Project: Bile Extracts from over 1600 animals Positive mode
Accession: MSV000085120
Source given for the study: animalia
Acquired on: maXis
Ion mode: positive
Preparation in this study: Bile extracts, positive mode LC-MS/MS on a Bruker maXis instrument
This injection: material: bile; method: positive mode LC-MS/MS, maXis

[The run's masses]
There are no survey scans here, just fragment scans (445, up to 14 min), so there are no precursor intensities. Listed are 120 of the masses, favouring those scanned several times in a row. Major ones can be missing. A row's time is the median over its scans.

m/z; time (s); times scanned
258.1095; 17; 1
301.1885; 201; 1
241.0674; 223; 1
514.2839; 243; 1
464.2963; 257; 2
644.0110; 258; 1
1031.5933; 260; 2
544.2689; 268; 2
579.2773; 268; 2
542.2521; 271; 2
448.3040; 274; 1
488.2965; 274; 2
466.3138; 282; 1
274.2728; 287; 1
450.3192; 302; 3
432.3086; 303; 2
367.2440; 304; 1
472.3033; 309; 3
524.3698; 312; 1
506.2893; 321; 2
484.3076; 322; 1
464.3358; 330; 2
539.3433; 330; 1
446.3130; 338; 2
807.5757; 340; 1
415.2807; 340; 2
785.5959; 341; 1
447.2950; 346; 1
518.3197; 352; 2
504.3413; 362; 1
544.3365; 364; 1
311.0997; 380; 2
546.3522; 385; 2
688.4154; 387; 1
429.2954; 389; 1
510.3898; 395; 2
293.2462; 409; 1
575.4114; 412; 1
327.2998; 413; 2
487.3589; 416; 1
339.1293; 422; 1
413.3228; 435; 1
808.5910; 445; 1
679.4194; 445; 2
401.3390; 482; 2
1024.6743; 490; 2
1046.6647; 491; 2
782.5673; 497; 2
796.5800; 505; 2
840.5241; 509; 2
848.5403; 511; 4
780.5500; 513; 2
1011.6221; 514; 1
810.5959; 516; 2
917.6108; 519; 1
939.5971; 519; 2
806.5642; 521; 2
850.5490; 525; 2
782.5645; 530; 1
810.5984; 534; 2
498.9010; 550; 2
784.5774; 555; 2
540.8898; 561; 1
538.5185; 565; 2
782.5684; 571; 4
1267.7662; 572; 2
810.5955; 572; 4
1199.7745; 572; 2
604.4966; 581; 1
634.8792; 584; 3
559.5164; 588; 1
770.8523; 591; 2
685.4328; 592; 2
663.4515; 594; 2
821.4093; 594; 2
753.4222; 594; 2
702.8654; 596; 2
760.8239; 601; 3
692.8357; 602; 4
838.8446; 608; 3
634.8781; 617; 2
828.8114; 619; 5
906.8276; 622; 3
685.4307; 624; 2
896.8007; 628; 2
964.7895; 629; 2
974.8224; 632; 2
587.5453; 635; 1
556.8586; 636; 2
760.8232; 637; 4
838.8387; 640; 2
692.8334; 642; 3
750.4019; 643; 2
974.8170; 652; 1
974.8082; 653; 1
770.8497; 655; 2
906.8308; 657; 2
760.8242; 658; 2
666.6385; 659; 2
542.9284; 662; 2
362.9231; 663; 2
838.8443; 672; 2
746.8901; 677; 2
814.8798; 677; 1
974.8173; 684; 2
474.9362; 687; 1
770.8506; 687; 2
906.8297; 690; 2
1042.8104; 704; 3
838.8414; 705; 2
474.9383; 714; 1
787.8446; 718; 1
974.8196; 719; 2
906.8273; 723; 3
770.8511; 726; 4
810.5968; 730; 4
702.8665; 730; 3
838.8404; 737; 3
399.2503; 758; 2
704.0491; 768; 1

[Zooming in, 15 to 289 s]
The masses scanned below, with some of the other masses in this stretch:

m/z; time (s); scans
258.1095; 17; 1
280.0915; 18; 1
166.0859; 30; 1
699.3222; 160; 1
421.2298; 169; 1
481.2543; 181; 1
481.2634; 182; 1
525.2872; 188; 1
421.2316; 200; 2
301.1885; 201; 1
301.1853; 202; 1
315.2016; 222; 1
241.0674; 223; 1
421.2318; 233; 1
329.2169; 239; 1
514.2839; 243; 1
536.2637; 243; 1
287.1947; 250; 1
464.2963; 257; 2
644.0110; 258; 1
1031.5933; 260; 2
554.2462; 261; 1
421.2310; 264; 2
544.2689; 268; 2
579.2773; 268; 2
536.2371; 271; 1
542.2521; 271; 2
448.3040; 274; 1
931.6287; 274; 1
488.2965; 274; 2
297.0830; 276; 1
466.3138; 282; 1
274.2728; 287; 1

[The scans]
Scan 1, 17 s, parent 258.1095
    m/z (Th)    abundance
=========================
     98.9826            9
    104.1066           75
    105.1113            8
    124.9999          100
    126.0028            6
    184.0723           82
Ion formula C8H21NO6P+; adduct and structure open.
Peak assignments: 104.1066 C5H14NO+; 124.9999 C2H6O4P+; 184.0723 C5H15NO4P+ loss of C3H6O2

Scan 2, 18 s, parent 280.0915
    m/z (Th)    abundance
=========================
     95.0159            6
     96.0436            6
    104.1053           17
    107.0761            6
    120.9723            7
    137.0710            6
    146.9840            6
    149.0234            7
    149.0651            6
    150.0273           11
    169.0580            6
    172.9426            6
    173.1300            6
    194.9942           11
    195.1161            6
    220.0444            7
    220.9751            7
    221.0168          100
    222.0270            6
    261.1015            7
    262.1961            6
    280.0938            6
[M+Na]+ of C8H20NO6P: Glycero-3-phosphocholine, C[N+](C)(C)CCOP(=O)([O-])OCC(O)CO, or an isomer much like it.
Peak assignments: 96.0436 C5H6NO+; 146.9840 C4H4O4P+; 221.0168 C5H11NaO6P+ loss of C3H9N; 280.0938 precursor
Ranked candidates for C8H20NO6P [M+Na]+: Glycero-3-phosphocholine, C[N+](C)(C)CCOP(=O)([O-])OCC(O)CO 0.45; beta-glycerylphosphocholine, C[N+](C)(C)CCOP(=O)([O-])OC(CO)CO 0.12; not listed 0.43

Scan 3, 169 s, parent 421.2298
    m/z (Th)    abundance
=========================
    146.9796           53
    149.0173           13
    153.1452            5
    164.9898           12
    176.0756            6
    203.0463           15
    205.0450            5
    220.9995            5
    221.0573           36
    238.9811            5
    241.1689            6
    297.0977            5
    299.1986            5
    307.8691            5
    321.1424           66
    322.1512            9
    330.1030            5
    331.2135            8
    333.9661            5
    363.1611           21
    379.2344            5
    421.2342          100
Tentatively Tri(butoxyethyl)phosphate, CCCCOCCOP(=O)(OCCOCCCC)OCCOCCCC (C18H39O7P, [M+Na]+).
Peak assignments: 299.1986 C13H32O5P+; 321.1424 C12H27NaO6P+; 421.2342 precursor
Ranked candidates for C18H39O7P [M+Na]+: Tri(butoxyethyl)phosphate, CCCCOCCOP(=O)(OCCOCCCC)OCCOCCCC 0.68; not listed 0.32

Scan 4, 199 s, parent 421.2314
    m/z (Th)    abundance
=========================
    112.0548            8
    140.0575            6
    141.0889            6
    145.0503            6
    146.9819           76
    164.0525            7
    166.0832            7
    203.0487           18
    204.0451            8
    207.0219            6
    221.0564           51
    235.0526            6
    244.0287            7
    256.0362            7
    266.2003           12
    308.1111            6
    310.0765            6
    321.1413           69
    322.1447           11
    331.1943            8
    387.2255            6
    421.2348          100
Likely formula C18H39O7P ([M+Na]+, ion C18H39NaO7P+).
Peak assignments: 141.0889 C6H14NaO2+; 145.0503 C6H9O4+; 146.9819 C2H5NaO4P+; 321.1413 C12H27NaO6P+; 421.2348 precursor
Ranked candidates for C18H39O7P [M+Na]+: Tri(butoxyethyl)phosphate, CCCCOCCOP(=O)(OCCOCCCC)OCCOCCCC 0.16; not listed 0.84

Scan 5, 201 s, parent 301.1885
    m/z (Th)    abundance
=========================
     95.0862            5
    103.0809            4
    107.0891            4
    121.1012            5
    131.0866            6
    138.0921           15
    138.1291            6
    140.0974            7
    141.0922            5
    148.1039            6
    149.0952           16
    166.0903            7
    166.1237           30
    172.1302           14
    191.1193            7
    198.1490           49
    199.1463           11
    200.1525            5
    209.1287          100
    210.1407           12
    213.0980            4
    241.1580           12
Low-mass fragments fit 138.0921 C8H12NO+, 121.1012 C9H13+, 95.0862 C7H11+. No confident formula. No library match.

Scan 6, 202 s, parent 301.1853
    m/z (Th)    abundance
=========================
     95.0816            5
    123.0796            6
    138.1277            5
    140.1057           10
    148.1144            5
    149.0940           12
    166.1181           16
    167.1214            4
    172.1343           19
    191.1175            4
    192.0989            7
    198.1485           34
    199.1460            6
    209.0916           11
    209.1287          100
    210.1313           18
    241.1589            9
Low-mass fragments fit 138.1277 C9H16N+. Tentative formulas, best first: C13H25N4O4+, score 0.09. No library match.

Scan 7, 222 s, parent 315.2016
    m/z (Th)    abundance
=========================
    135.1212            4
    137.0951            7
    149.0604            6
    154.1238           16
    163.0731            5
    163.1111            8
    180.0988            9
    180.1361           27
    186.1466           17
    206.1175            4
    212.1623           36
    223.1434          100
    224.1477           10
Tentative formulas, best first: C14H27N4O4+, score 0.22. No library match.

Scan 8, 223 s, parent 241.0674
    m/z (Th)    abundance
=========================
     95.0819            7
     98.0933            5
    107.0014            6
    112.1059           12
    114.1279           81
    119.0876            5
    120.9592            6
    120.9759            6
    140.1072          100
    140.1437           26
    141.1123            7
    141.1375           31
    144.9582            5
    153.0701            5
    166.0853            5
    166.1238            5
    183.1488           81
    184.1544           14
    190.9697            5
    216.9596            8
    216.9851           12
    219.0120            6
No confident formula. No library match.

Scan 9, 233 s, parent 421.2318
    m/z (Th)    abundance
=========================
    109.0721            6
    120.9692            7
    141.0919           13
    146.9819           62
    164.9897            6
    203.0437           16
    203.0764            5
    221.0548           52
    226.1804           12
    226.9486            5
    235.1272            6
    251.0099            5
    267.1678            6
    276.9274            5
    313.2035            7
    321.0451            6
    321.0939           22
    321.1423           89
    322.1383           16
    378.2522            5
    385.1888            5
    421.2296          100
Tentatively Tri(butoxyethyl)phosphate, CCCCOCCOP(=O)(OCCOCCCC)OCCOCCCC (C18H39O7P, [M+Na]+).
Peak assignments: 120.9692 C2H2O4P+; 146.9819 C2H5NaO4P+; 203.0437 C6H13NaO4P+; 221.0548 C6H15NaO5P+; 321.1423 C12H27NaO6P+; 421.2296 precursor
Ranked candidates for C18H39O7P [M+Na]+: Tri(butoxyethyl)phosphate, CCCCOCCOP(=O)(OCCOCCCC)OCCOCCCC 0.62; not listed 0.38

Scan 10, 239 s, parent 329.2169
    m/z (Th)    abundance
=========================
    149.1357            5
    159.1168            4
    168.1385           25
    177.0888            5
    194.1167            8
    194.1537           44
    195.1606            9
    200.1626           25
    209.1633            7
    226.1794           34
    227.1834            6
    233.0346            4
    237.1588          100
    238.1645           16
Low-mass fragments fit 168.1385 C10H18NO+. Tentative formulas, best first: C15H29N4O4+, score 0.18. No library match.

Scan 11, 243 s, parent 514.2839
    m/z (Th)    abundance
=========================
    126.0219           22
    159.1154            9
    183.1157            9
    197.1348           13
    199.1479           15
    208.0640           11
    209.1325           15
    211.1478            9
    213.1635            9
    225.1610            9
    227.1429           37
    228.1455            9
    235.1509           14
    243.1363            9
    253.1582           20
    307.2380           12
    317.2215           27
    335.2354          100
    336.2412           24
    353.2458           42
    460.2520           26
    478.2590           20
Tentatively 7-oxo-taurodeoxycholate, CC(CCC(=O)NCCS(=O)(=O)O)C1CCC2C3C(=O)CC4CC(O)CCC4(C)C3CC(O)C12C (C26H43NO7S, [M+H]+).
Peak assignments: 126.0219 C2H8NO3S+; 159.1154 C12H15+; 183.1157 C14H15+; 197.1348 C12H21S+; 199.1479 C15H19+; 208.0640 C7H14NO4S+; 209.1325 C16H17+; 211.1478 C16H19+; 213.1635 C16H21+; 227.1429 C16H19O+; 235.1509 C15H23S+; 243.1363 C16H19O2+; 253.1582 C18H21O+; 335.2354 C24H31O+; 353.2458 C24H33O2+; 460.2520 C26H38NO4S+ loss of 3 H2O; 478.2590 C26H40NO5S+ loss of 2 H2O
Ranked candidates for C26H43NO7S [M+H]+: 7-oxo-taurodeoxycholate, CC(CCC(=O)NCCS(=O)(=O)O)C1CCC2C3C(=O)CC4CC(O)CCC4(C)C3CC(O)C12C 0.69; not listed 0.31

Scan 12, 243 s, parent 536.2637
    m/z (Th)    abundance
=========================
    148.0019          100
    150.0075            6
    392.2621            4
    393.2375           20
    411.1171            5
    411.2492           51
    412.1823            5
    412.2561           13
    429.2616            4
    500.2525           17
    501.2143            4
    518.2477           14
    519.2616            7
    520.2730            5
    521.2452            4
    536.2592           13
Comes out with scan 11, and together they fit one molecule, C26H43NO7S, as [M+H]+ there and [M+Na]+ here. Going by this scan only: Tentatively CC(CCC(=O)NCCS(=O)(=O)O)C1CCC2C3C(O)CC4CC(O)CCC4(C)C3CC(=O)C12C or a related isomer (C26H43NO7S, [M+Na]+).
Peak assignments: 411.2492 C24H36NaO4+; 412.2561 C24H37NaO4+•; 536.2592 precursor

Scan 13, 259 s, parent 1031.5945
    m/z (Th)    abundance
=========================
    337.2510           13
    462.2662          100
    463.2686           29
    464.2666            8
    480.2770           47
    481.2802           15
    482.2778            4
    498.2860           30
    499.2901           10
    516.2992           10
Ion formula C52H91N2O14S2+; adduct and structure open.

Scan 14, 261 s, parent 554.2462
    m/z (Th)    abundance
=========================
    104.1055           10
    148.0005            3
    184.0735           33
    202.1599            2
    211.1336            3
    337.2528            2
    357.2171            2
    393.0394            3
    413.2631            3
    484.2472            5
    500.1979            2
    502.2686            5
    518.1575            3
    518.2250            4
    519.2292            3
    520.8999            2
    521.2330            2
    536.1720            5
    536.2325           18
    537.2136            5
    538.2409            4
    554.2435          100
Losses from the precursor: 2 H2O to 518.2250. Low-mass fragments fit 104.1055 C5H14NO+. Possible markers: 104.1055 (choline). No confident formula. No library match.

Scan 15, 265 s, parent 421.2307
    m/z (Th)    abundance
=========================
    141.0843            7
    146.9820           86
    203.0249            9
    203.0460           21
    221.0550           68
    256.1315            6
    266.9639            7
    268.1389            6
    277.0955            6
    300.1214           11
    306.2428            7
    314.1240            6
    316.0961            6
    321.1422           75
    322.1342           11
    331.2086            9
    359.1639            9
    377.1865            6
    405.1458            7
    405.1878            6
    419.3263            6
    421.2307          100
Likely Tri(butoxyethyl)phosphate, CCCCOCCOP(=O)(OCCOCCCC)OCCOCCCC (C18H39O7P, [M+Na]+). Class: Organic phosphoric acids and derivatives. A better scan would help confirm this.
Peak assignments: 146.9820 C2H5NaO4P+; 321.1422 C12H27NaO6P+; 421.2307 precursor
Ranked candidates for C18H39O7P [M+Na]+: Tri(butoxyethyl)phosphate, CCCCOCCOP(=O)(OCCOCCCC)OCCOCCCC 0.73; tris[2-(2-methylpropoxy)ethyl] phosphate, CC(C)COCCOP(=O)(OCCOCC(C)C)OCCOCC(C)C 0.08; not listed 0.19

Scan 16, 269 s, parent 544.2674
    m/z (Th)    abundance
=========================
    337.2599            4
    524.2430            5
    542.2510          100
Tentative formulas, best first: C26H43NO9P+, score 0.11. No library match.

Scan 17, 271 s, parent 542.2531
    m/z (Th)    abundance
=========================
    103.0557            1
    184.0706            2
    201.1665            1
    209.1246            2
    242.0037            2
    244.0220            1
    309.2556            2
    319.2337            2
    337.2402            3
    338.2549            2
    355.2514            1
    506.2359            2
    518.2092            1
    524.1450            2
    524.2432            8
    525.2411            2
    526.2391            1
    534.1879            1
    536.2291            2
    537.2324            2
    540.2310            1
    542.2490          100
Losses from the precursor: H2O to 524.2432. Tentative formulas, best first: C24H41NNaO11+, score 0.22. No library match.

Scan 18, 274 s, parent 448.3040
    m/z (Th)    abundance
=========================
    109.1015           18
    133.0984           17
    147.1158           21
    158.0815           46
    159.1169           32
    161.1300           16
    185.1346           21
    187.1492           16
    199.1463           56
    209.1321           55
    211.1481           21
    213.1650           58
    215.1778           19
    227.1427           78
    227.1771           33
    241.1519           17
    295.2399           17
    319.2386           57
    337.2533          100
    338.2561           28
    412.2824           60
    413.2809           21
Ion formula C26H42NO5+; adduct and structure open.
Peak assignments: 109.1015 C8H13+; 147.1158 C11H15+; 158.0815 C7H12NO3+; 159.1169 C12H15+; 199.1463 C15H19+; 209.1321 C16H17+; 211.1481 C16H19+; 215.1778 C16H23+; 227.1427 C16H19O+; 227.1771 C17H23+; 295.2399 C22H31+; 319.2386 C24H31+; 337.2533 C24H33O+; 412.2824 C26H38NO3+ loss of 2 H2O

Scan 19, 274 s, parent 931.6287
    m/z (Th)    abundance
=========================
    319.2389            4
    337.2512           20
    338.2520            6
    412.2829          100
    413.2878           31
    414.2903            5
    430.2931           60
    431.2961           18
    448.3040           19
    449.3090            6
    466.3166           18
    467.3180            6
Ion formula C52H87N2O12+; adduct and structure open.
Peak assignments: 337.2512 C24H33O+; 412.2829 C26H38NO3+; 430.2931 C26H40NO4+; 448.3040 C26H42NO5+; 466.3166 C26H44NO6+

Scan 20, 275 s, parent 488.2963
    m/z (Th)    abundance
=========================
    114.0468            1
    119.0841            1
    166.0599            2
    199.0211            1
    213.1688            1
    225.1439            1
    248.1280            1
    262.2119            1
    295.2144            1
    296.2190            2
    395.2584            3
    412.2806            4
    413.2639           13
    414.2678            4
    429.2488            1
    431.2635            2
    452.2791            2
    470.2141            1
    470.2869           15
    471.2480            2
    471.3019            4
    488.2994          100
[M+Na]+ of C26H43NO6; probably glycocholic acid, CC(CCC(=O)NCC(=O)O)C1CCC2C3C(O)CC4CC(O)CCC4(C)C3CC(O)C12C or a near isomer.
Peak assignments: 119.0841 C9H11+; 199.0211 C6H8NaO6+; 225.1439 C11H22NaO3+; 248.1280 C14H18NO3+; 262.2119 C15H29NNaO+; 395.2584 C26H35O3+; 413.2639 C24H38NaO4+ loss of C2H5NO2; 470.2869 C26H41NNaO5+ loss of H2O; 488.2994 precursor
Ranked candidates for C26H43NO6 [M+Na]+: CC(CCC(=O)NCC(=O)O)C1CCC2C3(O)CCC4CC(O)CCC4(C)C3CC(O)C12C 0.07; glycocholic acid, CC(CCC(=O)NCC(=O)O)C1CCC2C3C(O)CC4CC(O)CCC4(C)C3CC(O)C12C 0.07; CC(CCC(=O)NCC(=O)O)C1CCC2C3CC(O)C4CC(O)CCC4(C)C3CC(O)C12C 0.03; not listed 0.83

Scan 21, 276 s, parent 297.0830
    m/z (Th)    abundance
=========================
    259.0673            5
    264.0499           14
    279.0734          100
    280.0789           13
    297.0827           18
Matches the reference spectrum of Flunixin. Formula C14H11F3N2O2, ion [M+H]+, structure Cc1c(Nc2ncccc2C(=O)O)cccc1C(F)(F)F.
Peak assignments: 264.0499 C13H7F3N2O+•; 279.0734 C14H10F3N2O+ loss of H2O; 297.0827 precursor

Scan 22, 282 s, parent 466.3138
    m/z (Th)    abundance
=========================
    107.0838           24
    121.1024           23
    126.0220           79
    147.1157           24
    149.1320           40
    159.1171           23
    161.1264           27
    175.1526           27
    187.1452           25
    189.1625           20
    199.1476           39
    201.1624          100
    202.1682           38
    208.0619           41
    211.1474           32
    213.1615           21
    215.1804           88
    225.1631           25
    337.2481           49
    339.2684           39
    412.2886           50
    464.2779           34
Ion formula C26H44NO6+; adduct and structure open. A better scan would help confirm this.

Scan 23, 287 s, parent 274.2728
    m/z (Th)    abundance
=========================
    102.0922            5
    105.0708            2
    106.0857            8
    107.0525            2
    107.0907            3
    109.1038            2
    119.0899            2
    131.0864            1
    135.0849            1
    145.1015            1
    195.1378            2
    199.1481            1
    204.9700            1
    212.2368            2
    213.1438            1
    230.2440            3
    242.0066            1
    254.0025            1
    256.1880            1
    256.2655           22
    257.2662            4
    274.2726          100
Tentative composition C16H36NO2+.

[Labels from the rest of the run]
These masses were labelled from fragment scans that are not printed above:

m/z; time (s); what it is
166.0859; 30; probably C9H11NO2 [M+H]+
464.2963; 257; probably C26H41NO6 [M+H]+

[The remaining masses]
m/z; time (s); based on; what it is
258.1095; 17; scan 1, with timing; probably [M+H]+ of the molecule that gives 280.0915 (Glycero-3-phosphocholine or an isomer)
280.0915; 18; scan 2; Glycero-3-phosphocholine or an isomer, C8H20NO6P [M+Na]+
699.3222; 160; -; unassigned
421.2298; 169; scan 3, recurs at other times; tentatively Tri(butoxyethyl)phosphate, C18H39O7P [M+Na]+, usually a lab contaminant (perhaps background, or a peak's tail)
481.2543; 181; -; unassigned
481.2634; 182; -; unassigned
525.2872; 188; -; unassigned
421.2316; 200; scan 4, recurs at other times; probably C18H39O7P [M+Na]+ (perhaps background, or a peak's tail)
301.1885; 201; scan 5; unassigned
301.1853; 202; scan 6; unassigned
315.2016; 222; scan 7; unassigned
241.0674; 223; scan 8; unassigned
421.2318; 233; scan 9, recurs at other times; tentatively Tri(butoxyethyl)phosphate, C18H39O7P [M+Na]+, usually a lab contaminant (perhaps background, or a peak's tail)
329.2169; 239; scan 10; unassigned
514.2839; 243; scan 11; tentatively 7-oxo-taurodeoxycholate, C26H43NO7S [M+H]+
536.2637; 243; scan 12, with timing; tentatively CC(CCC(=O)NCCS(=O)(=O)O)C1CCC2C3C(O)CC4CC(O)CCC4(C)C3CC(=O)C12C or an isomer, C26H43NO7S [M+Na]+, though it may just be [M+Na]+ of the molecule that gives 514.2839 (tentatively 7-oxo-taurodeoxycholate)
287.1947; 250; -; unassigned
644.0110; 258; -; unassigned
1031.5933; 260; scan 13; C52H91N2O14S2+
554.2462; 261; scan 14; unassigned
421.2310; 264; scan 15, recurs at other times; likely Tri(butoxyethyl)phosphate, C18H39O7P [M+Na]+, usually a lab contaminant (perhaps background, or a peak's tail)
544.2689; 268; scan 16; unassigned
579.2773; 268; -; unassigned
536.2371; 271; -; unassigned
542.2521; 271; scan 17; unassigned
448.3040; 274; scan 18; C26H42NO5+
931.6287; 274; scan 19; C52H87N2O12+
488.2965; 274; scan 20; likely glycocholic acid or an isomer, C26H43NO6 [M+Na]+
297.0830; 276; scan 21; putatively Flunixin, C14H11F3N2O2 [M+H]+
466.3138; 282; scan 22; probably C26H44NO6+
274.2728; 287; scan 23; tentatively C16H36NO2+

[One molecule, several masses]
- At 18 s, 2 masses probably come from one molecule, Glycero-3-phosphocholine or an isomer (C8H20NO6P): 280.0915 [M+Na]+ and 258.1095 [M+H]+.